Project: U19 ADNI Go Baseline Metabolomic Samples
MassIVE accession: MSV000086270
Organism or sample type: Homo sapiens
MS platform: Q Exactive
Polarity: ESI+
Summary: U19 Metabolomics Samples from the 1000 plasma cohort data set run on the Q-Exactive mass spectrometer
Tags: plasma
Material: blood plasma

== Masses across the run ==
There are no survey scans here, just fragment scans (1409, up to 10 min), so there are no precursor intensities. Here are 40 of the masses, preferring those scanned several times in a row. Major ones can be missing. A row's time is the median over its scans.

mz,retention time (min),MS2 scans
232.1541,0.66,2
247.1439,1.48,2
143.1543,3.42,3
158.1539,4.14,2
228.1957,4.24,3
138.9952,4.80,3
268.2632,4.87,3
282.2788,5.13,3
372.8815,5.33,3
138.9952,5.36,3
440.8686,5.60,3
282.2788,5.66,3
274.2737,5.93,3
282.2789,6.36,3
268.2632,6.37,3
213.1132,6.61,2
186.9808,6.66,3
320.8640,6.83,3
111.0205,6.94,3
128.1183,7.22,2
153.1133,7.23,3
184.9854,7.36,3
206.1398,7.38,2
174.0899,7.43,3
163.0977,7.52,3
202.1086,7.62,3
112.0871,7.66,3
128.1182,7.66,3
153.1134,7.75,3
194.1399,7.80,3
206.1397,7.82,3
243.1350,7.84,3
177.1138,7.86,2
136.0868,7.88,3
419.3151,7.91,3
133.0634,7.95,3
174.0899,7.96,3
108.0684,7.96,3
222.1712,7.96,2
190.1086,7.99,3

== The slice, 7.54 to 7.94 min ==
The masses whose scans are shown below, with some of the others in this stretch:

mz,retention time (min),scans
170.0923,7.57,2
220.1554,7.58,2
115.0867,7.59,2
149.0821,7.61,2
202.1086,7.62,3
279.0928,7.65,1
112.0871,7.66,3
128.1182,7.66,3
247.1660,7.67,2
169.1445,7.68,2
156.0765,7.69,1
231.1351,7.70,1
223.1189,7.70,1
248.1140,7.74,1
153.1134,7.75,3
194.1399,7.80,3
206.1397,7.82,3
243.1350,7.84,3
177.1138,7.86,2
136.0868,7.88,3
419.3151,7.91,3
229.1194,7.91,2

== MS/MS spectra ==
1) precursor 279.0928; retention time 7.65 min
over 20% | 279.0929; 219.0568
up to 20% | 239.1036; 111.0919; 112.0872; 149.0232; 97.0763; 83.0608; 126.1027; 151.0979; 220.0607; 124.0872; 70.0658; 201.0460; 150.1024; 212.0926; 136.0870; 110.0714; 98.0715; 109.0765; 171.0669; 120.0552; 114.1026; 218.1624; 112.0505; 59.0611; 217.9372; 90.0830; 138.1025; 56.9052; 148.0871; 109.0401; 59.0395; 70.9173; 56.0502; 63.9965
Neutral losses: C6H6 to 201.0460. By mass alone: 171.0669 C9H7N4+, 151.0979 C7H11N4+, 150.1024 C8H12N3+, 148.0871 C8H10N3+, 138.1025 C7H12N3+, 136.0870 C7H10N3+, 126.1027 C6H12N3+, 124.0872 C6H10N3+, 114.1026 C5H12N3+, 112.0872 C5H10N3+, 112.0505 C4H6N3O+, 111.0919 C6H11N2+, 110.0714 C5H8N3+, 109.0765 C6H9N2+, 109.0401 C5H5N2O+, 98.0715 C4H8N3+, 97.0763 C5H9N2+, 83.0608 C4H7N2+. No formula scored well. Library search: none.

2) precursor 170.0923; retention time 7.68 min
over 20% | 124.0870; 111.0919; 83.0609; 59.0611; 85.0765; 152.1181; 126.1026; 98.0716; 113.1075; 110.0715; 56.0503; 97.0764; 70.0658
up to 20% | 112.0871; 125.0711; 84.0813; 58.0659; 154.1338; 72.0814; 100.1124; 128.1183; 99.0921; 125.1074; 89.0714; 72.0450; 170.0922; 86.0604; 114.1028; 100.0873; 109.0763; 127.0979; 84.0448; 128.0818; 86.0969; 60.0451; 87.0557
Ion C7H12N3O2+, likely [M+H]+ of C7H11N3O2; structure open. (p = 0.79).
Annotated peaks: 56.0503: C3H6N+; 58.0659: C3H8N+; 59.0611: C2H7N2+; 60.0451: C2H6NO+; 70.0658: C4H8N+; 72.0450: C3H6NO+ (C4H6N2O lost); 72.0814: C4H10N+ (C3H2N2O2 lost); 83.0609: C4H7N2+ (C3H5NO2 lost); 84.0448: C4H6NO+ (C3H6N2O lost); 84.0813: C5H10N+ (C2H2N2O2 lost); 85.0765: C4H9N2+ (C3H3NO2 lost); 86.0604: C4H8NO+ (C3H4N2O lost); 86.0969: C5H12N+ (C2N2O2 lost); 87.0557: C3H7N2O+ (C4H5NO lost); 89.0714: C3H9N2O+ (C4H3NO lost); 97.0764: C5H9N2+ (C2H3NO2 lost); 98.0716: C4H8N3+ (C3H4O2 lost); 99.0921: C5H11N2+ (C2HNO2 lost); 100.0873: C4H10N3+ (C3H2O2 lost); 109.0763: C6H9N2+ (CH3NO2 lost); 110.0715: C5H8N3+ (C2H4O2 lost); 111.0919: C6H11N2+ (CHNO2 lost); 112.0871: C5H10N3+ (C2H2O2 lost); 114.1028: C5H12N3+ (C2O2 lost); 124.0870: C6H10N3+ (CH2O2 lost); 125.0711: C6H9N2O+ (CH3NO lost); 126.1026: C6H12N3+ (CO2 lost); 128.0818: C5H10N3O+ (C2H2O lost); 170.0922: C7H12N3O2+ precursor
Structure candidates, most likely first: 1-Methyl-L-histidine, Cn1cnc(CC(N)C(=O)O)c1 as [M+H]+, p=6%; 3-methylhistidine, C[n+]1c[nH]cc1CC(N)C(=O)O as [M+H]+, p=6%; 2-(1H-imidazol-5-ylmethylamino)propanoic acid, CC(NCc1cnc[nH]1)C(=O)O as [M+H]+, p=4%; not listed, p=84%

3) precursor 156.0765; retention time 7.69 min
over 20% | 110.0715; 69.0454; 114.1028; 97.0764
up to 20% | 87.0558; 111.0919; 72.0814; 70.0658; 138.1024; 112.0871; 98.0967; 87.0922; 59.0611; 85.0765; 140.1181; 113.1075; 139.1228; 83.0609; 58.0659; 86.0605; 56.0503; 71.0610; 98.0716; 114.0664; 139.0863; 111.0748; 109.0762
[M+H]+ of C6H9N3O2; best candidate, uncertain: histidine, NC(Cc1c[nH]cn1)C(=O)O. (p = 0.63).
Annotated peaks: 56.0503: C3H6N+; 58.0659: C3H8N+ (C3H2N2O2 lost); 59.0611: C2H7N2+ (C4H3NO2 lost); 69.0454: C3H5N2+ (C3H5NO2 lost); 70.0658: C4H8N+ (C2H2N2O2 lost); 71.0610: C3H7N2+ (C3H3NO2 lost); 72.0814: C4H10N+ (C2N2O2 lost); 83.0609: C4H7N2+ (C2H3NO2 lost); 85.0765: C4H9N2+ (C2HNO2 lost); 86.0605: C4H8NO+ (C2H2N2O lost); 87.0558: C3H7N2O+ (C3H3NO lost); 97.0764: C5H9N2+ (CHNO2 lost); 98.0716: C4H8N3+ (C2H2O2 lost); 110.0715: C5H8N3+ (CH2O2 lost); 112.0871: C5H10N3+ (CO2 lost); 114.0664: C4H8N3O+ (C2H2O lost)
Structure candidates for C6H9N3O2 [M+H]+, most likely first: histidine, NC(Cc1c[nH]cn1)C(=O)O, p=63%; not listed, p=37%

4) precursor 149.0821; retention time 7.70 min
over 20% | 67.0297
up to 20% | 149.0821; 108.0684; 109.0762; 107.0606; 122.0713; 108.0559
Ion C7H9N4+, likely [M+H]+ of C7H8N4; structure open. (p = 0.80).
Annotated peaks: 67.0297: C3H3N2+ (C4H6N2 lost); 107.0606: C6H7N2+ (CH2N2 lost); 108.0559: C5H6N3+ (C2H3N lost); 109.0762: C6H9N2+ (CN2 lost); 122.0713: C6H8N3+ (HCN lost); 149.0821: C7H9N4+ precursor
Structure candidates for C7H8N4 [M+H]+, most likely first: (2,6-dimethylpyrimidin-4-yl)cyanamide, Cc1cc(NC#N)nc(C)n1, p=23%; (4,6-Dimethylpyrimidin-2-yl)cyanamide, Cc1cc(C)nc(NC#N)n1, p=14%; 5,7-dimethyl-[1,2,4]triazolo[1,5-a]pyrimidine, Cc1cc(C)n2ncnc2n1, p=10%; not listed, p=53%

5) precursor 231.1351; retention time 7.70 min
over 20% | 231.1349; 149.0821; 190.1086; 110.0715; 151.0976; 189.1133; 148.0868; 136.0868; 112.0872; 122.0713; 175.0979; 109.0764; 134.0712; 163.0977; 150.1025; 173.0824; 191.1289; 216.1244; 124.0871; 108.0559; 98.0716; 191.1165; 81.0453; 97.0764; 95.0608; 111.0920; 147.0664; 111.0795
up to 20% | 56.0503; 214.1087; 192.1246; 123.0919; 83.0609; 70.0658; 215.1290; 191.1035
Ion formula probably C11H15N6+. A better scan would help confirm this. (p = 0.80).
Annotated peaks: 56.0503: C3H6N+; 70.0658: C4H8N+; 81.0453: C4H5N2+; 83.0609: C4H7N2+; 95.0608: C5H7N2+; 97.0764: C5H9N2+; 98.0716: C4H8N3+; 108.0559: C5H6N3+; 109.0764: C6H9N2+; 110.0715: C5H8N3+; 111.0920: C6H11N2+; 112.0872: C5H10N3+; 122.0713: C6H8N3+; 123.0919: C7H11N2+; 124.0871: C6H10N3+; 134.0712: C7H8N3+ (C4H7N3 lost); 136.0868: C7H10N3+ (C4H5N3 lost); 147.0664: C7H7N4+ (C4H8N2 lost); 148.0868: C8H10N3+ (C3H5N3 lost); 149.0821: C7H9N4+ (C4H6N2 lost); 150.1025: C8H12N3+ (C3H3N3 lost); 151.0976: C7H11N4+ (C4H4N2 lost); 163.0977: C8H11N4+ (C3H4N2 lost); 173.0824: C9H9N4+ (C2H6N2 lost); 175.0979: C9H11N4+ (C2H4N2 lost); 189.1133: C10H13N4+ (CH2N2 lost); 190.1086: C9H12N5+ (C2H3N lost); 191.1035: C8H11N6+ (C3H4 lost); 191.1165: C9H13N5+•; 191.1289: C10H15N4+ (CN2 lost); 192.1246: C9H14N5+ (C2HN lost); 214.1087: C11H12N5+ (NH3 lost); 231.1349: C11H15N6+ precursor

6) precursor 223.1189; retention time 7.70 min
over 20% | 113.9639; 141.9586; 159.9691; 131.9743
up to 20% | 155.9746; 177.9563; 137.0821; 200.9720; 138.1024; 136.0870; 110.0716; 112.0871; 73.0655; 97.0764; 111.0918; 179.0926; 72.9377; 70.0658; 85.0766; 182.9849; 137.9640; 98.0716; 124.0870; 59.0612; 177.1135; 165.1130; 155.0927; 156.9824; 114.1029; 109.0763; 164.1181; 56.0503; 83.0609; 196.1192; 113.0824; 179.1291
By mass alone: 164.1181 C9H14N3+, 155.0927 C6H11N4O+, 138.1024 C7H12N3+, 137.0821 C6H9N4+, 136.0870 C7H10N3+, 124.0870 C6H10N3+, 114.1029 C5H12N3+, 112.0871 C5H10N3+, 111.0918 C6H11N2+, 110.0716 C5H8N3+, 109.0763 C6H9N2+, 98.0716 C4H8N3+, 97.0764 C5H9N2+, 85.0766 C4H9N2+, 83.0609 C4H7N2+. No formula scored well. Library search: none.

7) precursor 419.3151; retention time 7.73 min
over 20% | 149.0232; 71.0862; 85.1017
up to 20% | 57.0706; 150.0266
By mass alone: 149.0232 C8H5O3+, 85.1017 C6H13+. No formula scored well. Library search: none.

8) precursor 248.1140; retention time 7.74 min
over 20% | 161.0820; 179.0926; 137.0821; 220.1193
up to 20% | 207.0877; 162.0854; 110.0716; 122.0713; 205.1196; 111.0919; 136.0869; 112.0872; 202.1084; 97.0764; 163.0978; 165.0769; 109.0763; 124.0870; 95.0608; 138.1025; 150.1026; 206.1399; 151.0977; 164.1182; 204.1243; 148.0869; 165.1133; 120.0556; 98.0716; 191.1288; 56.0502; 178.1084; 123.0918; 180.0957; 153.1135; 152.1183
Neutral losses: CO to 220.1193, CH2O2 to 202.1084. Candidate ion formulas, none certain: C11H14N5O2+, score 0.88. The first would be C11H13N5O2 as [M+H]+. Assuming C11H14N5O2+: fragment formulas: 220.1193 C10H14N5O+, 207.0877 C9H11N4O2+, 204.1243 C10H14N5+, 202.1084 C10H12N5+, 179.0926 C8H11N4O+, 178.1084 C8H12N5+, 165.1133 C8H13N4+, 165.0769 C7H9N4O+, 164.1182 C9H14N3+, 163.0978 C8H11N4+, 161.0820 C8H9N4+, 152.1183 C8H14N3+, 151.0977 C7H11N4+, 150.1026 C8H12N3+, 148.0869 C8H10N3+, 138.1025 C7H12N3+, 137.0821 C6H9N4+, 136.0869 C7H10N3+, 124.0870 C6H10N3+, 123.0918 C7H11N2+, 122.0713 C6H8N3+, 120.0556 C6H6N3+, 112.0872 C5H10N3+, 111.0919 C6H11N2+, 110.0716 C5H8N3+, 109.0763 C6H9N2+, 98.0716 C4H8N3+, 97.0764 C5H9N2+, 95.0608 C5H7N2+, 56.0502 C3H6N+. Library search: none.

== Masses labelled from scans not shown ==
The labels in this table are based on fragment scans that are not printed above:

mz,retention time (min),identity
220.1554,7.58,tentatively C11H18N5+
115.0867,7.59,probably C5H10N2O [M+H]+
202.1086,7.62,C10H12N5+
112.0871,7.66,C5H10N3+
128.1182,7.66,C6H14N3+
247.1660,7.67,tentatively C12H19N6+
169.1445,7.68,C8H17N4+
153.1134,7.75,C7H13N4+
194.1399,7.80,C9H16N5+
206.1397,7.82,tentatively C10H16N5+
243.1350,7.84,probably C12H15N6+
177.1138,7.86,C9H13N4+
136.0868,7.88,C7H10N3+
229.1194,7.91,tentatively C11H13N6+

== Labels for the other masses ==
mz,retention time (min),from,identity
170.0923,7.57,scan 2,probably C7H11N3O2 [M+H]+
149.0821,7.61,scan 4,probably C7H8N4 [M+H]+
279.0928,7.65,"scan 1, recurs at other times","not assigned (perhaps background, or a peak's tail)"
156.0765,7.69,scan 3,"tentatively histidine, C6H9N3O2 [M+H]+"
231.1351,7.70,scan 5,tentatively C11H15N6+
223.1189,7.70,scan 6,not assigned
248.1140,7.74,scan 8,not assigned
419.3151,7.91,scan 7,not assigned